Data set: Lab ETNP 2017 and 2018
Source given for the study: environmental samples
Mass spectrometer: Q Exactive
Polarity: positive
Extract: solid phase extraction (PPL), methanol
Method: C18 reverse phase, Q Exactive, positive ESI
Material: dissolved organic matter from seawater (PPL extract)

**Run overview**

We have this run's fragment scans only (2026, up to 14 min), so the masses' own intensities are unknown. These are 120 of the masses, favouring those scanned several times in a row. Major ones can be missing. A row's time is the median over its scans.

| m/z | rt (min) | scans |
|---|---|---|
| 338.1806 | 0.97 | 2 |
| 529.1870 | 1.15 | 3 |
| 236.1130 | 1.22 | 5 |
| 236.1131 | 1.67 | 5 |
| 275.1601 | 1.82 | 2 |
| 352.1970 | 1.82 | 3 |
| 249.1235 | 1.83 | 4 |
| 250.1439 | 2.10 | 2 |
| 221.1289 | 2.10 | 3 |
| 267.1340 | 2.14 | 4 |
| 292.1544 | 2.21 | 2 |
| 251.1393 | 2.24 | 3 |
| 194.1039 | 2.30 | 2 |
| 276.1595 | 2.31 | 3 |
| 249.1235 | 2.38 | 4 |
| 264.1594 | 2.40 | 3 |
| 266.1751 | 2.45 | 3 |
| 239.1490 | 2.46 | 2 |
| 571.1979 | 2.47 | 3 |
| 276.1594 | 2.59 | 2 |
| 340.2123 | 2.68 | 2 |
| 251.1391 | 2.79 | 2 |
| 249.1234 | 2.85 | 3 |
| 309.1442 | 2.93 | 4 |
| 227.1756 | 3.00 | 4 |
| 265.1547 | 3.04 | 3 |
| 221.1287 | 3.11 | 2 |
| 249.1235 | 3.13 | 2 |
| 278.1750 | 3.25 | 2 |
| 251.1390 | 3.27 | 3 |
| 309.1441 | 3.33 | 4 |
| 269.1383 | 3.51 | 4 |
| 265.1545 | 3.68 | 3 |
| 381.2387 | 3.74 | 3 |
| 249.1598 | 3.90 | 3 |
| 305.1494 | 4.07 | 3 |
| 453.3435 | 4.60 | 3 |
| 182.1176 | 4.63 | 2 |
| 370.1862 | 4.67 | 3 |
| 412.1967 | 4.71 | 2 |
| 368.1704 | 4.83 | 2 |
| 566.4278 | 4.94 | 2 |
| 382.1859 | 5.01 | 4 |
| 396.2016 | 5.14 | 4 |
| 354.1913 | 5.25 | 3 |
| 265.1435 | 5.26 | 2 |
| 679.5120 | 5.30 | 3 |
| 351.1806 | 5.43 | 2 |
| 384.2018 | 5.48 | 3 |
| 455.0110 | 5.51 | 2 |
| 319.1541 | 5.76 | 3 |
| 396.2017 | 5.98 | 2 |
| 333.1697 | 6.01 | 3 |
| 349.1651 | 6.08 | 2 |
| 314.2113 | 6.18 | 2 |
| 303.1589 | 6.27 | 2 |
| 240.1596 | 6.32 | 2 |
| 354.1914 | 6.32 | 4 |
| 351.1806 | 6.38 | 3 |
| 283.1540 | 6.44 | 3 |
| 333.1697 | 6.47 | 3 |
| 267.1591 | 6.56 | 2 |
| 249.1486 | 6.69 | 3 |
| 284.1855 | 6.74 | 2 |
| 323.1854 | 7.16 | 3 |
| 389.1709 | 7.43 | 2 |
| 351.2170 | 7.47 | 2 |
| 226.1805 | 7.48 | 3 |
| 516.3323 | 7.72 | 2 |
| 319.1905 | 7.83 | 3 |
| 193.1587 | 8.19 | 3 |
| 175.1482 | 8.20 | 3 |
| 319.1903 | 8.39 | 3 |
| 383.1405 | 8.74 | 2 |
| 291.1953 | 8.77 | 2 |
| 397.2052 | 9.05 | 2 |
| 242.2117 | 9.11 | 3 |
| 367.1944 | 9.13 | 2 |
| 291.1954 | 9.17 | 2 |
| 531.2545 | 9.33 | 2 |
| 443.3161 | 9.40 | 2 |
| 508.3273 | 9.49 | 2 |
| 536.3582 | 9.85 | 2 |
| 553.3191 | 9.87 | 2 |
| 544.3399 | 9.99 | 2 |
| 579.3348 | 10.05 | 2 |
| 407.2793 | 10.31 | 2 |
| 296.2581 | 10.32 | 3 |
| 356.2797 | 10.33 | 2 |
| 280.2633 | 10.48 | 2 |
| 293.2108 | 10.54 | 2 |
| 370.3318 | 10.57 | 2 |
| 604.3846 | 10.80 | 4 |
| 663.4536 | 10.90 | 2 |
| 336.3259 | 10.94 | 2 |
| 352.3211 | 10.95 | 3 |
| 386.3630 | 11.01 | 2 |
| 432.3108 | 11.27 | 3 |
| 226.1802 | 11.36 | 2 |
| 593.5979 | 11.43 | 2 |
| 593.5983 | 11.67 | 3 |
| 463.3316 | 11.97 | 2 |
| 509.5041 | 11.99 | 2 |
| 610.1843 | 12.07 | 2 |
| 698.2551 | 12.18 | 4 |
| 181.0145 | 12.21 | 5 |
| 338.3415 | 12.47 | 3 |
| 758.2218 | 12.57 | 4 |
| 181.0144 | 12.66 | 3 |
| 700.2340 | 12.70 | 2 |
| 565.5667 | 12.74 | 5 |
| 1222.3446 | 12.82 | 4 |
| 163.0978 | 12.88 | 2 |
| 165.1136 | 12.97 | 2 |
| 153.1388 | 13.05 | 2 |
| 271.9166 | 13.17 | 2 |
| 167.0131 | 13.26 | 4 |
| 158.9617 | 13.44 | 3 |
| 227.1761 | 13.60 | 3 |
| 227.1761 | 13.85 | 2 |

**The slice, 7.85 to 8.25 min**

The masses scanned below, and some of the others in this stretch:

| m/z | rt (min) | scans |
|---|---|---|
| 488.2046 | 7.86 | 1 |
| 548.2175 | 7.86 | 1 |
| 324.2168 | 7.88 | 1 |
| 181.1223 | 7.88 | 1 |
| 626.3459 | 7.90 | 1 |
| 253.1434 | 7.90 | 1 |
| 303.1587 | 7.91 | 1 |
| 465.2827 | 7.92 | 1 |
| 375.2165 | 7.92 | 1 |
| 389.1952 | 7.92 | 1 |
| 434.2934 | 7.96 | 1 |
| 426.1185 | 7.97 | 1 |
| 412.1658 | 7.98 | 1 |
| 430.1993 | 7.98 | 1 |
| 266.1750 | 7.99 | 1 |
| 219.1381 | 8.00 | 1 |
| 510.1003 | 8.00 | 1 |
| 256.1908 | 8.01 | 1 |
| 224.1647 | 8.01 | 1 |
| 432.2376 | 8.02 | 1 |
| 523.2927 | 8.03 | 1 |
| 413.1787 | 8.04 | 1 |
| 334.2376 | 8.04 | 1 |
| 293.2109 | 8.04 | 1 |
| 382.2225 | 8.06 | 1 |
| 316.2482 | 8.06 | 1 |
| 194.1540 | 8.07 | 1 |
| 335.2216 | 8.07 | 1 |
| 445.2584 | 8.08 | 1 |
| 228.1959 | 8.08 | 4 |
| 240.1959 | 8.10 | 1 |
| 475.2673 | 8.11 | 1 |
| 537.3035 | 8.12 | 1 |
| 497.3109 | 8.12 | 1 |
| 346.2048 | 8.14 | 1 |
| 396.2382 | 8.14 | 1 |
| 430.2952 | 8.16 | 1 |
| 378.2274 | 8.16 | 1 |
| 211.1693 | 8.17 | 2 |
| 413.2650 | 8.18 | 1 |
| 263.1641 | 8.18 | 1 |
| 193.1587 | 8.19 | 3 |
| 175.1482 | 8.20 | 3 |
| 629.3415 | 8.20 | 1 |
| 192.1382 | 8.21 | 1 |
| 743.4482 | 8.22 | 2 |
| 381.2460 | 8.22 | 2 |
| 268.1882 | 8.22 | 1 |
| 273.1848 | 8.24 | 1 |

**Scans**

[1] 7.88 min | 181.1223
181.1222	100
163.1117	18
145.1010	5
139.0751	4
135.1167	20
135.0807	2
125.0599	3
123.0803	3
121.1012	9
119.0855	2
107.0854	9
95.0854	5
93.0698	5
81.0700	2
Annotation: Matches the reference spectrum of Dihydroactinidiolide. Formula C11H16O2, ion [M+H]+, structure CC1(C)CCCC2(C)OC(=O)C=C12. Class: Benzofurans.
Annotated peaks: 181.1222: precursor; 163.1117: C11H15O+; 139.0751: C8H11O2+; 135.1167: C10H15+; 125.0599: C7H9O2+; 123.0803: C8H11O+; 119.0855: C9H11+; 107.0854: C8H11+; 95.0854: C7H11+; 93.0698: C7H9+; 81.0700: C6H9+

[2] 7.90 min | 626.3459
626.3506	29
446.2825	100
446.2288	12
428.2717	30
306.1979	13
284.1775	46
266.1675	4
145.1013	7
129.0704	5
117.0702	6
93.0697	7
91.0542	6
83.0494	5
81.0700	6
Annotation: Neutral losses: C6H12O6 to 446.2825. Ranked ion formulas (unconfirmed): C32H53NO9P+ 0.54. If C32H53NO9P+: assigned ions: 446.2825 C26H41NO3P+, 446.2288 C21H37NO7P+, 129.0704 C10H9+, 117.0702 C9H9+, 93.0697 C7H9+, 91.0542 C7H7+, 83.0494 C5H7O+, 81.0700 C6H9+.

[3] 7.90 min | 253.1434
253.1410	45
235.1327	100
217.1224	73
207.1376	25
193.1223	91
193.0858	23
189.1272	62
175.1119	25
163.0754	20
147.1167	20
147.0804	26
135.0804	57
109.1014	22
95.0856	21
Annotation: C14H21O4+; most likely C14H20O4 as [M+H]+. No structure assigned. Confidence 0.91.
Annotated peaks: 253.1410: precursor; 235.1327: C14H19O3+; 217.1224: C14H17O2+; 207.1376: C13H19O2+; 193.1223: C12H17O2+; 193.0858: C11H13O3+; 189.1272: C13H17O+; 175.1119: C12H15O+; 163.0754: C10H11O2+; 147.1167: C11H15+; 147.0804: C10H11O+; 135.0804: C9H11O+; 109.1014: C8H13+; 95.0856: C7H11+

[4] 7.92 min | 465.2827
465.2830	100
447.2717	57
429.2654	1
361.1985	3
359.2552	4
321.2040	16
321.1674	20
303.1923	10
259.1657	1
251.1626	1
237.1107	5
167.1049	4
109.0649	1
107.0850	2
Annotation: C24H42NaO7+; most likely C24H42O7 as [M+Na]+. No structure assigned. Confidence 0.96.
Annotated peaks: 465.2830: precursor; 447.2717: C24H40NaO6+; 361.1985: C19H30NaO5+; 359.2552: C21H36NaO3+; 321.2040: C17H30NaO4+; 321.1674: C16H26NaO5+; 303.1923: C17H28NaO3+; 237.1107: C11H18NaO4+; 167.1049: C8H16NaO2+

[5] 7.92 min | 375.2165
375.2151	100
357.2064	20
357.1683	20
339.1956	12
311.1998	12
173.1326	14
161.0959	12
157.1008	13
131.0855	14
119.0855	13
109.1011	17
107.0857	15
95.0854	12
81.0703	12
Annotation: Neutral losses: H2O to 357.2064, 2 H2O to 339.1956, CH2O2 + H2O to 311.1998. Fragments with one fitting formula: 173.1326 C13H17+, 157.1008 C12H13+, 131.0855 C10H11+, 119.0855 C9H11+, 109.1011 C8H13+, 107.0857 C8H11+, 95.0854 C7H11+, 81.0703 C6H9+.

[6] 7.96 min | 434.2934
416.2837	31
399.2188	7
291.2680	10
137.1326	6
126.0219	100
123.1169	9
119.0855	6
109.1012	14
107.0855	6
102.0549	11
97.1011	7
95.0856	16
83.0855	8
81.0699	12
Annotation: Tentatively the lipid FA 20:1;O amide of taurine (C22H43NO5S, [M+H]+). Confidence 0.77.
Annotated peaks: 416.2837: C22H42NO4S+; 291.2680: C20H35O+; 137.1326: C10H17+; 126.0219: C2H8NO3S+; 123.1169: C9H15+; 119.0855: C9H11+; 109.1012: C8H13+; 107.0855: C8H11+; 102.0549: C4H8NO2+; 97.1011: C7H13+; 95.0856: C7H11+; 83.0855: C6H11+; 81.0699: C6H9+

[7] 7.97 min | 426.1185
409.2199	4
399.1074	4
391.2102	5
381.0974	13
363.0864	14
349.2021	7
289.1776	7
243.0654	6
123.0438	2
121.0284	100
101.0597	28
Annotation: Neutral losses: CH3NO to 381.0974. Ranked ion formulas (unconfirmed): C22H20NO8+ 0.78. If C22H20NO8+: fragment formulas: 381.0974 C21H17O7+, 363.0864 C21H15O6+, 243.0654 C14H11O4+, 121.0284 C7H5O2+, 101.0597 C5H9O2+.

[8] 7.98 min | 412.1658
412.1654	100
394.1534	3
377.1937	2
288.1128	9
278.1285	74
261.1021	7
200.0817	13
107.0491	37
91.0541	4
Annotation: Coelenteramide, C25H21N3O3, [M+H]+, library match (level 2). SMILES c1(CC(=O)Nc2ncc(-c3ccc(O)cc3)nc2Cc2ccccc2)ccc(O)cc1. Compound class: Benzene and substituted derivatives.
Annotated peaks: 412.1654: precursor; 288.1128: C18H14N3O+; 278.1285: C17H16N3O+; 261.1021: C17H13N2O+; 200.0817: C11H10N3O+; 107.0491: C7H7O+ hydroxybenzyl; 91.0541: C7H7+ benzyl/tropylium

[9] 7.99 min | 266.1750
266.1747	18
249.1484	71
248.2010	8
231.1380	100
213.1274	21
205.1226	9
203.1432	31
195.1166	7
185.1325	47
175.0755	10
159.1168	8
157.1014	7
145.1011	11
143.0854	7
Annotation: C15H24NO3+; most likely C15H20O3 as [M+NH4]+. No structure assigned. Confidence 0.95.
Annotated peaks: 266.1747: precursor; 249.1484: C15H21O3+; 231.1380: C15H19O2+; 213.1274: C15H17O+; 205.1226: C13H17O2+; 203.1432: C14H19O+; 195.1166: C15H15+; 185.1325: C14H17+; 159.1168: C12H15+; 157.1014: C12H13+; 143.0854: C11H11+

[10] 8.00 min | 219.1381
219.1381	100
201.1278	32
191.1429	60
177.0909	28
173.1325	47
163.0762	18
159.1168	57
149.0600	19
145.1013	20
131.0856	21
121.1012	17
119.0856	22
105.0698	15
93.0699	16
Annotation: Ion formula C14H19O2+; adduct and structure open. Confidence 1.00.
Annotated peaks: 219.1381: precursor; 201.1278: C14H17O+; 191.1429: C13H19O+; 177.0909: C11H13O2+; 173.1325: C13H17+; 163.0762: C10H11O2+; 159.1168: C12H15+; 149.0600: C9H9O2+; 131.0856: C10H11+; 119.0856: C9H11+; 105.0698: C8H9+; 93.0699: C7H9+

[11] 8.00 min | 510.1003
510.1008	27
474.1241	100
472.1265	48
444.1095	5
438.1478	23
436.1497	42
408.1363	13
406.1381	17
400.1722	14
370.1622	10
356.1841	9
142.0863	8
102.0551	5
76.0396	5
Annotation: Neutral losses: HCl to 474.1241. Fragments with one fitting formula: 142.0863 C7H12NO2+.

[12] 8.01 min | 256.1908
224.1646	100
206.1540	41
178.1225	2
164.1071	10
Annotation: C14H26NO3+; most likely C14H25NO3 as [M+H]+. No structure assigned. Confidence 0.96.
Annotated peaks: 224.1646: C13H22NO2+; 206.1540: C13H20NO+

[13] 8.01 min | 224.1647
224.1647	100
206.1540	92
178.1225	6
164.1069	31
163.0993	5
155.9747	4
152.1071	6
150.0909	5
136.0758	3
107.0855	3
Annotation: Ion formula C13H22NO2+; adduct and structure open. Confidence 1.00.
Annotated peaks: 224.1647: precursor; 206.1540: C13H20NO+; 178.1225: C11H16NO+; 164.1069: C10H14NO+; 152.1071: C9H14NO+; 150.0909: C9H12NO+

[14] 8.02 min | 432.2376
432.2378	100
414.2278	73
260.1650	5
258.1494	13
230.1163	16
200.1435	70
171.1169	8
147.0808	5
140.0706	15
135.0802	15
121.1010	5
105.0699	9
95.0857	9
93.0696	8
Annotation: Ion formula C24H34NO6+; adduct and structure open. Confidence 0.91.
Annotated peaks: 432.2378: precursor; 414.2278: C24H32NO5+; 260.1650: C16H22NO2+; 258.1494: C16H20NO2+; 200.1435: C14H18N+; 171.1169: C13H15+; 147.0808: C10H11O+; 140.0706: C7H10NO2+; 135.0802: C9H11O+; 105.0699: C8H9+; 95.0857: C7H11+; 93.0696: C7H9+

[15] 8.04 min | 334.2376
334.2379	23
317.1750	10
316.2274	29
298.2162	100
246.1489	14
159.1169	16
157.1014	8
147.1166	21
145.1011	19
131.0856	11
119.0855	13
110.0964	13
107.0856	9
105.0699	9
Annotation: C20H32NO3+; most likely C20H31NO3 as [M+H]+. No structure assigned. Confidence 0.85.
Annotated peaks: 334.2379: precursor; 316.2274: C20H30NO2+; 298.2162: C20H28NO+; 246.1489: C15H20NO2+; 159.1169: C12H15+; 157.1014: C12H13+; 147.1166: C11H15+; 131.0856: C10H11+; 119.0855: C9H11+; 110.0964: C7H12N+; 107.0856: C8H11+; 105.0699: C8H9+

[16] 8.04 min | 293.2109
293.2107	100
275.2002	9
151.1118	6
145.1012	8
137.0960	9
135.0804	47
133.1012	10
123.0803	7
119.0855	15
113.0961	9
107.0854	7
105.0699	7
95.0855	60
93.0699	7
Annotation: Ion formula C18H29O3+; adduct and structure open. Confidence 1.00.
Annotated peaks: 293.2107: precursor; 275.2002: C18H27O2+; 151.1118: C10H15O+; 137.0960: C9H13O+; 135.0804: C9H11O+; 123.0803: C8H11O+; 119.0855: C9H11+; 113.0961: C7H13O+; 107.0854: C8H11+; 105.0699: C8H9+; 95.0855: C7H11+; 93.0699: C7H9+

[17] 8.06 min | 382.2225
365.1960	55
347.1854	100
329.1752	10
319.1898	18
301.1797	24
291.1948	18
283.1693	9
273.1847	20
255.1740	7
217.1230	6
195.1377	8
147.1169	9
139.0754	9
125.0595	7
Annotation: C20H32NO6+; most likely C20H28O6 as [M+NH4]+. No structure assigned. Confidence 0.99.
Annotated peaks: 365.1960: C20H29O6+; 347.1854: C20H27O5+; 329.1752: C20H25O4+; 319.1898: C19H27O4+; 301.1797: C19H25O3+; 291.1948: C18H27O3+; 283.1693: C19H23O2+; 273.1847: C18H25O2+; 255.1740: C18H23O+; 217.1230: C14H17O2+; 195.1377: C12H19O2+; 147.1169: C11H15+; 139.0754: C8H11O2+; 125.0595: C7H9O2+

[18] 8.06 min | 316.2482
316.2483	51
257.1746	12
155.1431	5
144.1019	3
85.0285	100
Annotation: Lipid: CAR 10:0 (C17H33NO4, [M+H]+).
Annotated peaks: 316.2483: precursor; 257.1746: C14H25O4+; 155.1431: C10H19O+; 85.0285: C4H5O2+

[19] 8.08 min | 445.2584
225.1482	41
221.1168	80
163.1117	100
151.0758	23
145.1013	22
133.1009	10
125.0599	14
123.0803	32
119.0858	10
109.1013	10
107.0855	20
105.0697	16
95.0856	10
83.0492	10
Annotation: Ion formula probably C26H37O6+. Confidence 0.82.
Annotated peaks: 225.1482: C13H21O3+; 221.1168: C13H17O3+; 163.1117: C11H15O+; 151.0758: C9H11O2+; 125.0599: C7H9O2+; 123.0803: C8H11O+; 119.0858: C9H11+; 109.1013: C8H13+; 107.0855: C8H11+; 105.0697: C8H9+; 95.0856: C7H11+; 83.0492: C5H7O+

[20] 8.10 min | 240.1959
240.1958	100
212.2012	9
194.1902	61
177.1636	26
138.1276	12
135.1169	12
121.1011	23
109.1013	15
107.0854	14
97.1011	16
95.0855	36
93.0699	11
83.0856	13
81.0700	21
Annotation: Ion formula C14H26NO2+; adduct and structure open. Confidence 1.00.
Annotated peaks: 240.1958: precursor; 212.2012: C13H26NO+; 194.1902: C13H24N+; 177.1636: C13H21+; 138.1276: C9H16N+; 135.1169: C10H15+; 109.1013: C8H13+; 107.0854: C8H11+; 97.1011: C7H13+; 95.0855: C7H11+; 93.0699: C7H9+; 83.0856: C6H11+; 81.0700: C6H9+

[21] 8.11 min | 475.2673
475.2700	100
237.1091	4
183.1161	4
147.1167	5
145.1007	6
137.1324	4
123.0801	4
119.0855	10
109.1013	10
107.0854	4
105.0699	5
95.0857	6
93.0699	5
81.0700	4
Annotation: Fragments with one fitting formula: 147.1167 C11H15+, 137.1324 C10H17+, 123.0801 C8H11O+, 119.0855 C9H11+, 109.1013 C8H13+, 107.0854 C8H11+, 105.0699 C8H9+, 95.0857 C7H11+, 93.0699 C7H9+, 81.0700 C6H9+. Ranked ion formulas (unconfirmed): C25H40NaO7+ 0.17. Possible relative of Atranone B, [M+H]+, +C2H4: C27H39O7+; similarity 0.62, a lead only.

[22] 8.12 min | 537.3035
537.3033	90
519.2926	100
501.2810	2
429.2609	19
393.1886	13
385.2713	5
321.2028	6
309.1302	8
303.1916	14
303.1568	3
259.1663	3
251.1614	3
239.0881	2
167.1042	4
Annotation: C27H46NaO9+; most likely C27H46O9 as [M+Na]+. No structure assigned. Confidence 0.99.
Annotated peaks: 537.3033: precursor; 519.2926: C27H44NaO8+; 429.2609: C24H38NaO5+; 393.1886: C19H30NaO7+; 385.2713: C23H38NaO3+; 321.2028: C17H30NaO4+; 309.1302: C14H22NaO6+

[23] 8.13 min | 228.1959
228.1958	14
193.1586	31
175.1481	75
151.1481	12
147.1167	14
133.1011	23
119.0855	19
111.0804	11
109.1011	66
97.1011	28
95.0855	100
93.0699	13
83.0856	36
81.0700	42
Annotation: Ion formula C13H26NO2+; adduct and structure open. Confidence 1.00. Class: Fatty Acyls.
Annotated peaks: 228.1958: precursor; 193.1586: C13H21O+; 175.1481: C13H19+; 151.1481: C11H19+; 147.1167: C11H15+; 119.0855: C9H11+; 111.0804: C7H11O+; 109.1011: C8H13+; 97.1011: C7H13+; 95.0855: C7H11+; 93.0699: C7H9+; 83.0856: C6H11+; 81.0700: C6H9+

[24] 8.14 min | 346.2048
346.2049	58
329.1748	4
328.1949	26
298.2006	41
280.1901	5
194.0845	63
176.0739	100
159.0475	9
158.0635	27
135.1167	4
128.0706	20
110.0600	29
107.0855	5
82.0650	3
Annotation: Ion formula probably C17H32NO4S+. Confidence 0.87.
Annotated peaks: 346.2049: precursor; 328.1949: C17H30NO3S+; 298.2006: C16H28NO4+; 280.1901: C16H26NO3+; 194.0845: C7H16NO3S+; 176.0739: C7H14NO2S+; 159.0475: C7H11O2S+; 158.0635: C7H12NOS+; 135.1167: C10H15+; 128.0706: C6H10NO2+; 110.0600: C6H8NO+; 107.0855: C8H11+

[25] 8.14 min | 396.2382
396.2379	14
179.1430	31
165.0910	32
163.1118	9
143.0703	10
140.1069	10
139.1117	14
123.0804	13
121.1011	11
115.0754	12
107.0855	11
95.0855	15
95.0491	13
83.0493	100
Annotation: Ion formula C21H34NO6+; adduct and structure open. Confidence 1.00.
Annotated peaks: 396.2379: precursor; 179.1430: C12H19O+; 165.0910: C10H13O2+; 163.1118: C11H15O+; 143.0703: C7H11O3+; 140.1069: C8H14NO+; 139.1117: C9H15O+; 123.0804: C8H11O+; 115.0754: C6H11O2+; 107.0855: C8H11+; 95.0855: C7H11+; 95.0491: C6H7O+; 83.0493: C5H7O+

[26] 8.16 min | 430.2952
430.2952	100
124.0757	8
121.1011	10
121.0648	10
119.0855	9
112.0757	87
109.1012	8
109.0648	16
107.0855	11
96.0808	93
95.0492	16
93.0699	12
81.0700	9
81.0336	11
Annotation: Ion formula C26H40NO4+; adduct and structure open. Confidence 1.00.
Annotated peaks: 430.2952: precursor; 124.0757: C7H10NO+; 121.0648: C8H9O+; 119.0855: C9H11+; 112.0757: C6H10NO+; 109.1012: C8H13+; 109.0648: C7H9O+; 107.0855: C8H11+; 96.0808: C6H10N+; 95.0492: C6H7O+; 93.0699: C7H9+; 81.0700: C6H9+; 81.0336: C5H5O+

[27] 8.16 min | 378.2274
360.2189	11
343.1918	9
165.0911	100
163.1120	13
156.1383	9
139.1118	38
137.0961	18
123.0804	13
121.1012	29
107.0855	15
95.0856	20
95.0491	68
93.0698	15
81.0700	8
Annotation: Ion formula C21H32NO5+; adduct and structure open. Confidence 1.00.
Annotated peaks: 165.0911: C10H13O2+; 163.1120: C11H15O+; 156.1383: C9H18NO+; 139.1118: C9H15O+; 137.0961: C9H13O+; 123.0804: C8H11O+; 107.0855: C8H11+; 95.0856: C7H11+; 95.0491: C6H7O+; 93.0698: C7H9+; 81.0700: C6H9+

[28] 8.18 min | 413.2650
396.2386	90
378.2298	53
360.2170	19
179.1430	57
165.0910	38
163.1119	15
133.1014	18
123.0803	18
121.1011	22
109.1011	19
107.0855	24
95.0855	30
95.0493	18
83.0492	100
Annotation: Ion formula C21H37N2O6+; adduct and structure open. Confidence 0.97.
Annotated peaks: 396.2386: C21H34NO6+; 360.2170: C21H30NO4+; 179.1430: C12H19O+; 165.0910: C10H13O2+; 163.1119: C11H15O+; 123.0803: C8H11O+; 109.1011: C8H13+; 107.0855: C8H11+; 95.0855: C7H11+; 95.0493: C6H7O+; 83.0492: C5H7O+

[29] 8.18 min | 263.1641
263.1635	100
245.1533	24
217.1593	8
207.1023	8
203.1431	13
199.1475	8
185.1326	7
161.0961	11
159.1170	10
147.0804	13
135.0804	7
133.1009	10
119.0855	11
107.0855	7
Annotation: Ion formula C16H23O3+; adduct and structure open. Confidence 1.00.
Annotated peaks: 263.1635: precursor; 245.1533: C16H21O2+; 217.1593: C15H21O+; 207.1023: C12H15O3+; 203.1431: C14H19O+; 199.1475: C15H19+; 185.1326: C14H17+; 161.0961: C11H13O+; 159.1170: C12H15+; 147.0804: C10H11O+; 135.0804: C9H11O+; 119.0855: C9H11+; 107.0855: C8H11+

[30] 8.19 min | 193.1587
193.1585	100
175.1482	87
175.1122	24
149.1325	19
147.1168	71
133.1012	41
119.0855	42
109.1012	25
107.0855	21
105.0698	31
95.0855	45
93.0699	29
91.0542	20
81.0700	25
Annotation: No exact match. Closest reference: 12-Hydroxy lauric acid, O=C(O)CCCCCCCCCCCO ([M+H-2H2O]+ 181.1587), shifted by +12.0000 (+C). Ion formula C13H21O+. The scaffold is a hypothesis.
Annotated peaks: 193.1585: precursor; 175.1482: C13H19+; 149.1325: C11H17+; 147.1168: C11H15+; 119.0855: C9H11+; 109.1012: C8H13+; 107.0855: C8H11+; 105.0698: C8H9+; 95.0855: C7H11+; 93.0699: C7H9+; 91.0542: C7H7+; 81.0700: C6H9+

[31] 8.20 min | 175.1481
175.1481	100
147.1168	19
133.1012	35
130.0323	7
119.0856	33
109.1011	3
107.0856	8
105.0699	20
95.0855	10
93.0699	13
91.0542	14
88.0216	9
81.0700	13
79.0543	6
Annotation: Ion formula C13H19+; adduct and structure open. Possibly formed in the source. Confidence 1.00.
Annotated peaks: 175.1481: precursor; 147.1168: C11H15+; 119.0856: C9H11+; 109.1011: C8H13+; 107.0856: C8H11+; 105.0699: C8H9+; 95.0855: C7H11+; 93.0699: C7H9+; 91.0542: C7H7+; 81.0700: C6H9+; 79.0543: C6H7+

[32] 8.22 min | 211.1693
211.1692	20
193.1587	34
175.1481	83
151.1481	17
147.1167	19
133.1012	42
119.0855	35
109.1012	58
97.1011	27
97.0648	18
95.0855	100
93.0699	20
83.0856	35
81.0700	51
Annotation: Ion formula C13H23O2+; adduct and structure open. Confidence 1.00.
Annotated peaks: 211.1692: precursor; 193.1587: C13H21O+; 175.1481: C13H19+; 151.1481: C11H19+; 147.1167: C11H15+; 109.1012: C8H13+; 97.1011: C7H13+; 97.0648: C6H9O+; 95.0855: C7H11+; 93.0699: C7H9+; 83.0856: C6H11+; 81.0700: C6H9+

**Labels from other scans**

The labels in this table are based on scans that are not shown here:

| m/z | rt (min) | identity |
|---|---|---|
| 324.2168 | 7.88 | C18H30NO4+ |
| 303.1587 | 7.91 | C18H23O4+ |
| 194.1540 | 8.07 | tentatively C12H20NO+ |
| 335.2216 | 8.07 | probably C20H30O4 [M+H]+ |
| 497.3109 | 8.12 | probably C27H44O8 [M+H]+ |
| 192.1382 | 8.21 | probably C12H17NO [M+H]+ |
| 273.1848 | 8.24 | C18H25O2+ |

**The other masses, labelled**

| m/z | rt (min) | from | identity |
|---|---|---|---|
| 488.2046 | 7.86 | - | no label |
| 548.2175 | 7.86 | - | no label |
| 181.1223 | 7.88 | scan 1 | putatively Dihydroactinidiolide, C11H16O2 [M+H]+ |
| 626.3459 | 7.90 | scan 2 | no label |
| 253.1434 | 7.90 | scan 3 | probably C14H20O4 [M+H]+ |
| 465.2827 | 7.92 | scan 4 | probably C24H42O7 [M+Na]+ |
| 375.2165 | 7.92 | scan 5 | no label |
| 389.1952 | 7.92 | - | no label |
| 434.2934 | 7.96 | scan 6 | tentatively FA 20:1;O amide of taurine, C22H43NO5S [M+H]+ |
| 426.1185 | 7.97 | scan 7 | no label |
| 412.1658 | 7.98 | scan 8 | putatively Coelenteramide, C25H21N3O3 [M+H]+ |
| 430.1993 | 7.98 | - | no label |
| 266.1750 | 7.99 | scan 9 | probably C15H20O3 [M+NH4]+ |
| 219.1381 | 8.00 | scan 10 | C14H19O2+ |
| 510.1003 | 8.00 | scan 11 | no label |
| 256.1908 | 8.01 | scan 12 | probably C14H25NO3 [M+H]+ |
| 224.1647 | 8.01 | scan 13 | C13H22NO2+ |
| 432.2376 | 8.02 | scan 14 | C24H34NO6+ |
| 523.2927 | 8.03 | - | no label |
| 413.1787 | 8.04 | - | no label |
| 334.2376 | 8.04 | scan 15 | probably C20H31NO3 [M+H]+ |
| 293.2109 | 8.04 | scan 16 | C18H29O3+ |
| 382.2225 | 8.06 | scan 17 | probably C20H28O6 [M+NH4]+ |
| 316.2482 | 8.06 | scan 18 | CAR 10:0, C17H33NO4 [M+H]+ |
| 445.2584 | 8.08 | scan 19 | tentatively C26H37O6+ |
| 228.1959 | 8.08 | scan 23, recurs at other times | C13H26NO2+ (perhaps background, or a peak's tail) |
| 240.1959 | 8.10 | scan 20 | C14H26NO2+ |
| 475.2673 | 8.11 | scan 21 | no label |
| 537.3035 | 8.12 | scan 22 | probably C27H46O9 [M+Na]+ |
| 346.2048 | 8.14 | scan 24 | tentatively C17H32NO4S+ |
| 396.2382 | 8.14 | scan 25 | C21H34NO6+ |
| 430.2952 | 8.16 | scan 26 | C26H40NO4+ |
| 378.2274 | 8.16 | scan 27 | C21H32NO5+ |
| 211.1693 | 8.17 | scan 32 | C13H23O2+ |
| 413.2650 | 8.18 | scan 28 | C21H37N2O6+ |
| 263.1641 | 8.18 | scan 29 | C16H23O3+ |
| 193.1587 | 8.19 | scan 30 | C13H21O+ |
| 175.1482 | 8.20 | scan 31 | C13H19+ |
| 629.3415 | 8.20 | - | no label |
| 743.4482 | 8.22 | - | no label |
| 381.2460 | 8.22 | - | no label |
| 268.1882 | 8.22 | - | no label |